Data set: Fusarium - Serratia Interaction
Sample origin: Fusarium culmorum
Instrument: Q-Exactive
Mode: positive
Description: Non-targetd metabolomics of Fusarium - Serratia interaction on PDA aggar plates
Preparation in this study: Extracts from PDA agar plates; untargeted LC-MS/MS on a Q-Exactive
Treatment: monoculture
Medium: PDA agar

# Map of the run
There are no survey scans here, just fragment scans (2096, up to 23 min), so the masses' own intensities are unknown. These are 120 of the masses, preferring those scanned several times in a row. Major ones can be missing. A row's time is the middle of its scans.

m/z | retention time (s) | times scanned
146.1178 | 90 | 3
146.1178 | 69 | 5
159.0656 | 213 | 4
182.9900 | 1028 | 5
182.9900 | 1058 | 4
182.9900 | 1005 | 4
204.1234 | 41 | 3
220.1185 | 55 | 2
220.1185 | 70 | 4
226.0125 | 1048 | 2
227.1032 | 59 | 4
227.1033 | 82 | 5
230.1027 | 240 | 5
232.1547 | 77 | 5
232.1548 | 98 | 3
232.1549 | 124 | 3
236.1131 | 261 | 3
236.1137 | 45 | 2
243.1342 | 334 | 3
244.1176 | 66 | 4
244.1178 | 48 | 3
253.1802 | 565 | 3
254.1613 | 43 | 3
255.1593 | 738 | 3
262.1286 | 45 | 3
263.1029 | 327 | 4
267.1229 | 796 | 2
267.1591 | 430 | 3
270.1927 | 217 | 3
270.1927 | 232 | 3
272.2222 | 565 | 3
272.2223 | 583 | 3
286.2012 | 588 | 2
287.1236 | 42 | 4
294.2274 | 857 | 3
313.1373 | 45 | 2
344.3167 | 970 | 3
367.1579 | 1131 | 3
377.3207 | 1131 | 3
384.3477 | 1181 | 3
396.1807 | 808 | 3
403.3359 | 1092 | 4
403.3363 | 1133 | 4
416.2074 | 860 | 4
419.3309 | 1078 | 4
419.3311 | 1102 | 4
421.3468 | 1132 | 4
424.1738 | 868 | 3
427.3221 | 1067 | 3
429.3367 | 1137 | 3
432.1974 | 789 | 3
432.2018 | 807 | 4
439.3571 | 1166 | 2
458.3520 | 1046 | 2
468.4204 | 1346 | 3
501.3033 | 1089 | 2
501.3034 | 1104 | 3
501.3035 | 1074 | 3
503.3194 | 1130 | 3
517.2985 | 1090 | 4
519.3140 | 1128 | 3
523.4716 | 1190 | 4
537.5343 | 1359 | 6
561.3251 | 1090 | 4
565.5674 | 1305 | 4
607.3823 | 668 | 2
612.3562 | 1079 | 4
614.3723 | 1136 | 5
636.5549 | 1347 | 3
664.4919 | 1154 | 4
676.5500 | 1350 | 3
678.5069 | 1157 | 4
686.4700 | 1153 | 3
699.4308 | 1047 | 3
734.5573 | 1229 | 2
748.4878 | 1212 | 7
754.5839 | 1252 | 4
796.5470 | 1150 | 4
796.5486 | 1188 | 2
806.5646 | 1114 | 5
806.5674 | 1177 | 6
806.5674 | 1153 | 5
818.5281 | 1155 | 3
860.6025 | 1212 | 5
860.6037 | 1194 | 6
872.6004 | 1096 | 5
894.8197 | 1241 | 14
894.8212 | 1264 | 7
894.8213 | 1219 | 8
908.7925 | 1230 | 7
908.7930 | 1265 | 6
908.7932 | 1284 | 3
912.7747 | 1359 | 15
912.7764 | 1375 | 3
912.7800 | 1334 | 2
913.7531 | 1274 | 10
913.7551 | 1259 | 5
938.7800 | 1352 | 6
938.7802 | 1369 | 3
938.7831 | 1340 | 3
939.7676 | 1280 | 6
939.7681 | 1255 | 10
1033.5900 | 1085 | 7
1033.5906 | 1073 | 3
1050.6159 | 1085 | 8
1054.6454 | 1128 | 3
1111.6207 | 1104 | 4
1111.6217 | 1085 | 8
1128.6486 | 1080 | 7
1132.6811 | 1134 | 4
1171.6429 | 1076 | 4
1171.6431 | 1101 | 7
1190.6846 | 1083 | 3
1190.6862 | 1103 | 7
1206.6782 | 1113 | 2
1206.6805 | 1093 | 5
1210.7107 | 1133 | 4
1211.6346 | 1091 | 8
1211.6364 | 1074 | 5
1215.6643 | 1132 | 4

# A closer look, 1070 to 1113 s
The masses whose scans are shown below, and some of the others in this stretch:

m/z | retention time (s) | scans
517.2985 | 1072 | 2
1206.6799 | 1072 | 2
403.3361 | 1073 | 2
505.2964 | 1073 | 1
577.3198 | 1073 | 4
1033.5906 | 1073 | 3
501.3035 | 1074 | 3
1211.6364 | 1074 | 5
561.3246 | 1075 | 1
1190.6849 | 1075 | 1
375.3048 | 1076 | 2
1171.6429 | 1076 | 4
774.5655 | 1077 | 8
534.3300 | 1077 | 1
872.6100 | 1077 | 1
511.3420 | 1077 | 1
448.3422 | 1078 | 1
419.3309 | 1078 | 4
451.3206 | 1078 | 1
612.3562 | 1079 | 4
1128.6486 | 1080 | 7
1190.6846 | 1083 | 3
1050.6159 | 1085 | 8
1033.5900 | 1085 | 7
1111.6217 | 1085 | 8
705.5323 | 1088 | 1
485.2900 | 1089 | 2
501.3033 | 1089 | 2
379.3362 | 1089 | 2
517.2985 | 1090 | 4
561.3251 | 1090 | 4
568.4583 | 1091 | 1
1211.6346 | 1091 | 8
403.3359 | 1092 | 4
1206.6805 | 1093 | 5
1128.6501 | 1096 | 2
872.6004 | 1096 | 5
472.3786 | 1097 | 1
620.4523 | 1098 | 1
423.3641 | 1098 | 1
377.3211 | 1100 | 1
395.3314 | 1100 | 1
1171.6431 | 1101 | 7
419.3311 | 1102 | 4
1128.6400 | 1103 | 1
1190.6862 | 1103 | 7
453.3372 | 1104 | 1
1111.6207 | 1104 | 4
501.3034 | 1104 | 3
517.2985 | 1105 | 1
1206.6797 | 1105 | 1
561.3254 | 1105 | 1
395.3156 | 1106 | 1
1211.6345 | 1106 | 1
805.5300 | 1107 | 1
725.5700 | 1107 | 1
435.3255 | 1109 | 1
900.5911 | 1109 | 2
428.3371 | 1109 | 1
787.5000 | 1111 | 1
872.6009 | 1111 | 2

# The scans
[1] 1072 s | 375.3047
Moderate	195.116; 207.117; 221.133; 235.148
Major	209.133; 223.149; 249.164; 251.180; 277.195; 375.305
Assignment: Composition C28H39+; not identified further. Estimated probability 0.93.
Assigned peaks: 375.305 = precursor | 277.195 = C21H25+ loss of C7H14 | 251.180 = C19H23+ loss of C9H16 | 249.164 = C19H21+ loss of C9H18 | 235.148 = C18H19+ loss of C10H20 | 223.149 = C17H19+ loss of C11H20 | 221.133 = C17H17+ loss of C11H22 | 209.133 = C16H17+ loss of C12H22 | 207.117 = C16H15+ loss of C12H24 | 195.116 = C15H15+ loss of C13H24

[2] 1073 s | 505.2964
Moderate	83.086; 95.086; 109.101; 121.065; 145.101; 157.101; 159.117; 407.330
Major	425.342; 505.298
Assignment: Small ions: 159.117 C12H15+, 157.101 C12H13+, 145.101 C11H13+, 109.101 C8H13+, 95.086 C7H11+, 83.086 C6H11+. Tentative formulas, best first: C29H45O5S+ 0.09.

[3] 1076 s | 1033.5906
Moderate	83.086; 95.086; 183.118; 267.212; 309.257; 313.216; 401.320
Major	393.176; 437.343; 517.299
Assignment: The ion at 517.299 would be the monomer if this is a proton-bound dimer. Small ions: 95.086 C7H11+, 83.086 C6H11+.

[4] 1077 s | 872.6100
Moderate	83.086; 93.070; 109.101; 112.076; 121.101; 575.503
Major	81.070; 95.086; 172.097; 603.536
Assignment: Small ions: 172.097 C8H14NO3+, 121.101 C9H13+, 112.076 C6H10NO+, 109.101 C8H13+, 95.086 C7H11+, 93.070 C7H9+, 83.086 C6H11+, 81.070 C6H9+.

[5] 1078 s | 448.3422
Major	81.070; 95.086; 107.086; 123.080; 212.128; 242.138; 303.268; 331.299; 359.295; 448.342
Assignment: Composition C27H46NO4+; not identified further. Estimated probability 0.99.
Assigned peaks: 448.342 = precursor | 359.295 = C24H39O2+ loss of C3H7NO2 | 331.299 = C23H39O+ loss of C4H7NO3 | 303.268 = C21H35O+ loss of C6H11NO3 | 242.138 = C12H20NO4+ | 212.128 = C11H18NO3+ | 123.080 = C8H11O+ | 107.086 = C8H11+ | 95.086 = C7H11+ | 81.070 = C6H9+

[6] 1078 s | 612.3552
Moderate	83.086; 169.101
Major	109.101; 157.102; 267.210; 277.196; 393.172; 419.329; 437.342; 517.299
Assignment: C32H54NO8S+; most likely C32H50O8S as [M+NH4]+. No structure assigned. Estimated probability 0.79. Likely class: Steroids and steroid derivatives.
Assigned peaks: 517.299 = C30H45O5S+ | 437.342 = C30H45O2+ | 393.172 = C21H29O5S+ | 277.196 = C21H25+ | 267.210 = C20H27+ | 169.101 = C13H13+ | 157.102 = C12H13+ | 109.101 = C8H13+ | 83.086 = C6H11+
Structure candidates for C32H50O8S [M+NH4]+, most likely first: Integracide A, C=C(CCC(C)C1CC=C2C3=C(C(O)C(OC(C)=O)C21C)C1(C)CC(O)C(OS(=O)(=O)O)C(C)(C)C1CC3)C(C)C: 45% | CC(=O)OC=C(CCC(C)C1CC=C2C3=C(C(O)CC21C)C1(C)CC(O)C(OS(=O)(=O)O)C(C)(C)C1CC3)C(C)C: 6% | something else: 49%

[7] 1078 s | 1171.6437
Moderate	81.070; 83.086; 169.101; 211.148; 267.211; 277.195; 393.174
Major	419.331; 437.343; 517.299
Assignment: Small ions: 169.101 C13H13+, 83.086 C6H11+, 81.070 C6H9+.

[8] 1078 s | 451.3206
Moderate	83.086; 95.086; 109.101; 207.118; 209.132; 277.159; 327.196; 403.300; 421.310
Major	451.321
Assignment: Composition C30H43O3+; not identified further. Estimated probability 0.99.
Assigned peaks: 451.321 = precursor | 421.310 = C29H41O2+ loss of CH2O | 403.300 = C29H39O+ loss of CH4O2 | 327.196 = C21H27O3+ loss of C9H16 | 277.159 = C20H21O+ loss of C10H22O2 | 209.132 = C16H17+ | 207.118 = C16H15+ | 109.101 = C8H13+ | 95.086 = C7H11+ | 83.086 = C6H11+

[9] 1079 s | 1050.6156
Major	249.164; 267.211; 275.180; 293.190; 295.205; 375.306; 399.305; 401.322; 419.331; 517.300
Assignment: No confident match or formula.

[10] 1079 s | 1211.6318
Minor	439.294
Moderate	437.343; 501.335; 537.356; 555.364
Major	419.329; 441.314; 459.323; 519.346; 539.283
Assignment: C64H100NaO16S2+; most likely C32H50O8S as [2M+Na]+. No structure assigned. This ion alone may not settle the call. Estimated probability 0.71.
Assigned peaks: 459.323 = C30H44NaO2+ | 419.329 = C28H44NaO+

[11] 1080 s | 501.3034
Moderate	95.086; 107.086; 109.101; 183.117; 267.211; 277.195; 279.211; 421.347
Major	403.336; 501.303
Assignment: Losses from the precursor: SO3 to 421.347. Small ions: 109.101 C8H13+, 107.086 C8H11+, 95.086 C7H11+. Tentative formulas, best first: C30H45O4S+ 0.30.

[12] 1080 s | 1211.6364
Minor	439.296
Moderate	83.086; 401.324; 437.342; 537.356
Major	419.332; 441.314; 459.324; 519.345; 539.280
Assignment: C64H100NaO16S2+; most likely C32H50O8S as [2M+Na]+. No structure assigned. This ion alone may not settle the call. Estimated probability 0.74.
Assigned peaks: 439.296 = C30H40NaO+ | 83.086 = C6H11+

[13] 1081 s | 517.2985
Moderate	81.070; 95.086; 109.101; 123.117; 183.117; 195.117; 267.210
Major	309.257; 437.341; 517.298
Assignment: Losses from the precursor: SO3 to 437.341. Tentative formulas, best first: C30H45O5S+ 0.78. Assuming C30H45O5S+: assigned ions: 437.341 C30H45O2+, 309.257 C23H33+, 267.210 C20H27+, 195.117 C15H15+, 183.117 C14H15+, 123.117 C9H15+, 109.101 C8H13+, 95.086 C7H11+, 81.070 C6H9+.

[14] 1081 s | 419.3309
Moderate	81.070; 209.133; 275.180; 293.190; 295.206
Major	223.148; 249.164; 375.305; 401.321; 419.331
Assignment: Composition C30H43O+; not identified further. Estimated probability 0.97.
Assigned peaks: 419.331 = precursor | 401.321 = C30H41+ loss of H2O | 375.305 = C28H39+ loss of C2H4O | 295.206 = C21H27O+ loss of C9H16 | 293.190 = C21H25O+ loss of C9H18 | 275.180 = C21H23+ loss of C9H20O | 249.164 = C19H21+ loss of C11H22O | 223.148 = C17H19+ loss of C13H24O | 209.133 = C16H17+ | 81.070 = C6H9+

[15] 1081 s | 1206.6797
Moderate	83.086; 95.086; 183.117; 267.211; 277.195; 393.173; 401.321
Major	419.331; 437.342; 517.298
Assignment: C64H104NO16S2+; most likely C32H50O8S as [2M+NH4]+. No structure assigned. This ion alone may not settle the call. Estimated probability 0.74.
Assigned peaks: 437.342 = C30H45O2+ | 419.331 = C30H43O+ | 401.321 = C30H41+ | 393.173 = C21H29O5S+ | 277.195 = C21H25+ | 267.211 = C20H27+ | 183.117 = C14H15+ | 95.086 = C7H11+ | 83.086 = C6H11+

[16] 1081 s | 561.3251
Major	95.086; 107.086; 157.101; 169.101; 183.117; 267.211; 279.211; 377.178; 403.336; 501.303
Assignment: Ion formula probably C32H49O6S+. Estimated probability 0.67.
Assigned peaks: 501.303 = C30H45O4S+ loss of C2H4O2 | 403.336 = C30H43+ loss of C2H6O6S | 377.178 = C21H29O4S+ loss of C11H20O2 | 279.211 = C21H27+ | 267.211 = C20H27+ | 183.117 = C14H15+ | 169.101 = C13H13+ | 157.101 = C12H13+ | 107.086 = C8H11+ | 95.086 = C7H11+
Structure candidates for C32H50O7S [M+H-H2O]+, most likely first: C=C(CCC(C)C1CC=C2C3=C(C(O)C(OC(C)=O)C21C)C1(C)CCC(OS(=O)(=O)O)C(C)(C)C1CC3)C(C)C: 11% | something else: 89%

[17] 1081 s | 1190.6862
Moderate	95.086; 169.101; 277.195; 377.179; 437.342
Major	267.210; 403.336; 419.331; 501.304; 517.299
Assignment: Small ions: 169.101 C13H13+, 95.086 C7H11+.

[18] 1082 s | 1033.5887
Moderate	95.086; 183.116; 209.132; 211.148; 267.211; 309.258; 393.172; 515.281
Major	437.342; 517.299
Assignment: The ion at 517.299 would be the monomer if this is a proton-bound dimer. Small ions: 95.086 C7H11+.

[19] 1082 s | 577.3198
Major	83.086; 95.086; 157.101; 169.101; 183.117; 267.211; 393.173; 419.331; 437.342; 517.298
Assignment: Losses from the precursor: C2H4O2 to 517.298. Small ions: 169.101 C13H13+, 157.101 C12H13+, 95.086 C7H11+, 83.086 C6H11+. Tentative formulas, best first: C32H51O5P2+ 0.14.

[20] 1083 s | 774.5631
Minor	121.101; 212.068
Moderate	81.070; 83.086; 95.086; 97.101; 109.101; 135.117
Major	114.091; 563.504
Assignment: Tentatively CCCCCCCCC=CCCCCCCCC(=O)OC(COC(=O)CCCCCCCCCCCC)COP(=O)(O)OCCNC(=O)CCCCC or a related isomer (C42H80NO9P, [M+H]+). Estimated probability 0.53.
Assigned peaks: 563.504 = C36H67O4+ | 212.068 = C6H15NO5P+ | 135.117 = C10H15+ | 121.101 = C9H13+ | 114.091 = C6H12NO+ | 109.101 = C8H13+ | 97.101 = C7H13+ | 95.086 = C7H11+ | 83.086 = C6H11+ | 81.070 = C6H9+

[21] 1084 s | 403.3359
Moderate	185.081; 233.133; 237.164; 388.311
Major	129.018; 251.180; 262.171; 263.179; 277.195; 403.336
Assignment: Unknown.

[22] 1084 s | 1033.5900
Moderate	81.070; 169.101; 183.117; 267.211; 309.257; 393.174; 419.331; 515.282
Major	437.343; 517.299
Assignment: The ion at 517.299 would be the monomer if this is a proton-bound dimer. Small ions: 169.101 C13H13+, 81.070 C6H9+.

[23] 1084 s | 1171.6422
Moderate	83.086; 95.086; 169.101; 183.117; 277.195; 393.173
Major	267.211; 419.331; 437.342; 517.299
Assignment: Small ions: 169.101 C13H13+, 95.086 C7H11+, 83.086 C6H11+.

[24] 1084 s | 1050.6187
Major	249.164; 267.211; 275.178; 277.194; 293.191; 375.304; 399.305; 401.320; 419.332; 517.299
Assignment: Unknown.

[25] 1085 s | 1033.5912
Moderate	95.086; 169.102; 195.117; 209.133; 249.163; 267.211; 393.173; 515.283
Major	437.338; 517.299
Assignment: The ion at 517.299 would be the monomer if this is a proton-bound dimer. Small ions: 169.102 C13H13+, 95.086 C7H11+.

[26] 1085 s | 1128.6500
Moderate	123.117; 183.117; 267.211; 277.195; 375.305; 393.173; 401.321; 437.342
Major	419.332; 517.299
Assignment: Small ions: 123.117 C9H15+.

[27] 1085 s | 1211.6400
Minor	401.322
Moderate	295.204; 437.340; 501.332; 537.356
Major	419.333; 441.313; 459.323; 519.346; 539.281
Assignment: Elutes with scan 15, and together they fit one molecule, C32H50O8S, as [2M+NH4]+ there and [2M+Na]+ here. So this ion is probably C64H100NaO16S2+.
Assigned peaks: 501.332 = C32H46NaO3+ | 459.323 = C30H44NaO2+ | 441.313 = C30H42NaO+ | 295.204 = C19H28NaO+

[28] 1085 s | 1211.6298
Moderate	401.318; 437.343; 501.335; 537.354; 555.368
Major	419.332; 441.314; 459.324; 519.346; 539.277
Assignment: Elutes with scan 15, and the two masses fit one molecule, C32H50O8S, as [2M+NH4]+ there and [2M+Na]+ here. That would make the ion C64H100NaO16S2+.

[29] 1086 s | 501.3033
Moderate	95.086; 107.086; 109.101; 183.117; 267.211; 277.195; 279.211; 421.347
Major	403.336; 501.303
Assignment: Losses from the precursor: SO3 to 421.347. Small ions: 109.101 C8H13+, 107.086 C8H11+, 95.086 C7H11+. Tentative formulas, best first: C30H45O4S+ 0.26.

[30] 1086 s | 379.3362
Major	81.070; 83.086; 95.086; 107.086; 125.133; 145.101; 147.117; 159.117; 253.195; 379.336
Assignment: Composition C28H43+; not identified further. Estimated probability 1.00. Likely class: Steroids and steroid derivatives.
Assigned peaks: 379.336 = precursor | 253.195 = C19H25+ loss of C9H18 | 159.117 = C12H15+ | 147.117 = C11H15+ | 145.101 = C11H13+ | 125.133 = C9H17+ | 107.086 = C8H11+ | 95.086 = C7H11+ | 83.086 = C6H11+ | 81.070 = C6H9+
Structure candidates, most likely first: Ergosterol, CC(C)C(C)C=CC(C)C1CCC2C3=CC=C4CC(O)CCC4(C)C3CCC21C as [M+H-H2O]+: 26% | CC(C)C(C)C=CC(C)C1CCC2C3C(O)C=C4CC(O)CCC4(C)C3CCC12C as [M+H-2H2O]+: 8% | CC1=C(C=CC2=CCCC3(C)C2CCC3C(C)C=CC(C)C(C)C)CC(O)CC1 as [M+H-H2O]+: 4% | ergosta-7,22-diene-3beta,6beta-diol, CC(C)C(C)C=CC(C)C1CCC2C3=CC(O)C4CC(O)CCC4(C)C3CCC21C as [M+H-2H2O]+: 3% | something else: 59%

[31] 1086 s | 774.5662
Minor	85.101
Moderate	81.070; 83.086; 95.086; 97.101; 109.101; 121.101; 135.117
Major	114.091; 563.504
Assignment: Tentatively CCCCCCCCC=CCCCCCCCC(=O)OC(COC(=O)CCCCCCCCCCCC)COP(=O)(O)OCCNC(=O)CCCCC or a related isomer (C42H80NO9P, [M+H]+). Estimated probability 0.53.
Assigned peaks: 563.504 = C36H67O4+ | 135.117 = C10H15+ | 121.101 = C9H13+ | 114.091 = C6H12NO+ | 109.101 = C8H13+ | 97.101 = C7H13+ | 95.086 = C7H11+ | 85.101 = C6H13+ | 83.086 = C6H11+ | 81.070 = C6H9+

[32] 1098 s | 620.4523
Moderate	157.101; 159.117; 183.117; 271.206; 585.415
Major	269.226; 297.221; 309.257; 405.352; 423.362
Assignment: C36H62NO7+; most likely C36H58O7 as [M+NH4]+. No structure assigned. Estimated probability 0.97.
Assigned peaks: 585.415 = C36H57O6+ loss of H2O + NH3 | 423.362 = C30H47O+ loss of C6H15NO6 | 309.257 = C23H33+ | 297.221 = C21H29O+ | 271.206 = C19H27O+ | 269.226 = C20H29+ | 183.117 = C14H15+ | 159.117 = C12H15+ | 157.101 = C12H13+

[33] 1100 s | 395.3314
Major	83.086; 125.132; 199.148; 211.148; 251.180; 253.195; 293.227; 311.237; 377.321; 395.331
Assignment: Composition C28H43O+; not identified further. Estimated probability 1.00. Likely class: Steroids and steroid derivatives.
Assigned peaks: 395.331 = precursor | 377.321 = C28H41+ loss of H2O | 311.237 = C22H31O+ loss of C6H12 | 293.227 = C22H29+ loss of C6H14O | 253.195 = C19H25+ loss of C9H18O | 251.180 = C19H23+ loss of C9H20O | 211.148 = C16H19+ loss of C12H24O | 199.148 = C15H19+ loss of C13H24O | 125.132 = C9H17+ | 83.086 = C6H11+
Structure candidates for C28H42O [M+H]+, most likely first: CC(C)C(C)C=CC(C)C1CC=C2C3=C(CCC21C)C1(C)CCC(O)CC1=CC3: 10% | something else: 90%

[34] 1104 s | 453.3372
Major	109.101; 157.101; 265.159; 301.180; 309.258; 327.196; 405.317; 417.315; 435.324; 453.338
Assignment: Composition C30H45O3+; not identified further. Estimated probability 1.00. Likely class: Steroids and steroid derivatives.
Assigned peaks: 453.338 = precursor | 435.324 = C30H43O2+ loss of H2O | 417.315 = C30H41O+ loss of 2 H2O | 405.317 = C29H41O+ loss of CH4O2 | 327.196 = C21H27O3+ loss of C9H18 | 309.258 = C23H33+ loss of C7H12O3 | 301.180 = C19H25O3+ loss of C11H20 | 265.159 = C19H21O+ loss of C11H24O2 | 157.101 = C12H13+ | 109.101 = C8H13+

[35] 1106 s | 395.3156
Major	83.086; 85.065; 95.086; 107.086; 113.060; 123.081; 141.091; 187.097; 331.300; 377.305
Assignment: Composition C24H43O4+; not identified further. Estimated probability 0.98.
Assigned peaks: 377.305 = C24H41O3+ loss of H2O | 331.300 = C23H39O+ loss of CH2O2 + H2O | 187.097 = C9H15O4+ | 141.091 = C8H13O2+ | 123.081 = C8H11O+ | 113.060 = C6H9O2+ | 107.086 = C8H11+ | 95.086 = C7H11+ | 85.065 = C5H9O+ | 83.086 = C6H11+

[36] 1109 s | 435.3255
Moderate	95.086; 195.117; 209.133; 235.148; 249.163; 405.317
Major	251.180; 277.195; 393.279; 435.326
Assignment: Composition C30H43O2+; not identified further. Estimated probability 0.98.
Assigned peaks: 435.326 = precursor | 405.317 = C29H41O+ loss of CH2O | 393.279 = C27H37O2+ loss of C3H6 | 277.195 = C21H25+ loss of C9H18O2 | 251.180 = C19H23+ loss of C11H20O2 | 249.163 = C19H21+ loss of C11H22O2 | 235.148 = C18H19+ | 209.133 = C16H17+ | 195.117 = C15H15+ | 95.086 = C7H11+

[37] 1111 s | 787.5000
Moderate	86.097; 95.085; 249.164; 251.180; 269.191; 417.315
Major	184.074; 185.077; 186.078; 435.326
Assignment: Small ions: 95.085 C7H11+, 86.097 C5H12N+.

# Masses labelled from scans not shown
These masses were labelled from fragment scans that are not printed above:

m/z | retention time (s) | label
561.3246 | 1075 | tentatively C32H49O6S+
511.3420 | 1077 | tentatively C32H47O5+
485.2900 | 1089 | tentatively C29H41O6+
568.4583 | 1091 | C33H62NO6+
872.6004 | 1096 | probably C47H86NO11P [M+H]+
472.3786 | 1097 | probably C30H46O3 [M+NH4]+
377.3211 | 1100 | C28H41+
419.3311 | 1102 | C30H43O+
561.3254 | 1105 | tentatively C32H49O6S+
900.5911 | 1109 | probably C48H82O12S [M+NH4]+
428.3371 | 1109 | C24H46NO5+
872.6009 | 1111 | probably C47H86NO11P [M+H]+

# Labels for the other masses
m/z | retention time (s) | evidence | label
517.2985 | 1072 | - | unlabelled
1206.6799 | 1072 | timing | probably [2M+NH4]+ of the molecule that gives 1211.6364 (C32H50O8S)
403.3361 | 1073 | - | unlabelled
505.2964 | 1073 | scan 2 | unlabelled
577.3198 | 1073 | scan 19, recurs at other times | unlabelled (perhaps background, or a peak's tail)
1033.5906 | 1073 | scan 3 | unlabelled
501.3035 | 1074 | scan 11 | unlabelled
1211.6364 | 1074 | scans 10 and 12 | probably C32H50O8S [2M+Na]+
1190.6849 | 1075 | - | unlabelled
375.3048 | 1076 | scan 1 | C28H39+
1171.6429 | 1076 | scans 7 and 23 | unlabelled
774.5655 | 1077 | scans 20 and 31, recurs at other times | tentatively CCCCCCCCC=CCCCCCCCC(=O)OC(COC(=O)CCCCCCCCCCCC)COP(=O)(O)OCCNC(=O)CCCCC or an isomer, C42H80NO9P [M+H]+ (perhaps background, or a peak's tail)
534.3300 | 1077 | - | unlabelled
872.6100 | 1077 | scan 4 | unlabelled
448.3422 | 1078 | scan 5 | C27H46NO4+
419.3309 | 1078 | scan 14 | C30H43O+
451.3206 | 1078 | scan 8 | C30H43O3+
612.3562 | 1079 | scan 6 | probably C32H50O8S [M+NH4]+
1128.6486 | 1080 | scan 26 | unlabelled
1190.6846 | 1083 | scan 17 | unlabelled
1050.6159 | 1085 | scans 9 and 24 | unlabelled
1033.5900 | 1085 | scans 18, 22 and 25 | unlabelled
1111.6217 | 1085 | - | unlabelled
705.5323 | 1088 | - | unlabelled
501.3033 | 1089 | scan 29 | unlabelled
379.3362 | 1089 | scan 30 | C28H43+
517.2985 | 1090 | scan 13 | unlabelled
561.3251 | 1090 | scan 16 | tentatively C32H49O6S+
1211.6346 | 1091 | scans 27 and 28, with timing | probably [2M+Na]+ of the molecule that gives 1206.6805 (C32H50O8S)
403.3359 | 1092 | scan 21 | unlabelled
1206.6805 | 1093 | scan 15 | probably C32H50O8S [2M+NH4]+
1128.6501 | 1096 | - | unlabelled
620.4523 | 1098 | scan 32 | probably C36H58O7 [M+NH4]+
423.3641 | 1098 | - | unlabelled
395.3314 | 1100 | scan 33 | C28H43O+
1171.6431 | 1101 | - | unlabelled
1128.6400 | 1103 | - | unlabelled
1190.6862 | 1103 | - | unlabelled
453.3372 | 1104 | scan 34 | C30H45O3+
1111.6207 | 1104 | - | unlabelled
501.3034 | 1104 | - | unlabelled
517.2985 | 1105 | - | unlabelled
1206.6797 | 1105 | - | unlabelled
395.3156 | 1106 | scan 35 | C24H43O4+
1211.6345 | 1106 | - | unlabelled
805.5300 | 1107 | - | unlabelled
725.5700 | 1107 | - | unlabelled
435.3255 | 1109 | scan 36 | C30H43O2+
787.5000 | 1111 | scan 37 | unlabelled

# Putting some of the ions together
- At 1074 s, 2 masses probably come from one molecule, C32H50O8S: 1211.6364 [2M+Na]+ and 1206.6799 [2M+NH4]+.
- At 1093 s, 2 masses probably come from one molecule, C32H50O8S: 1206.6805 [2M+NH4]+ and 1211.6346 [2M+Na]+.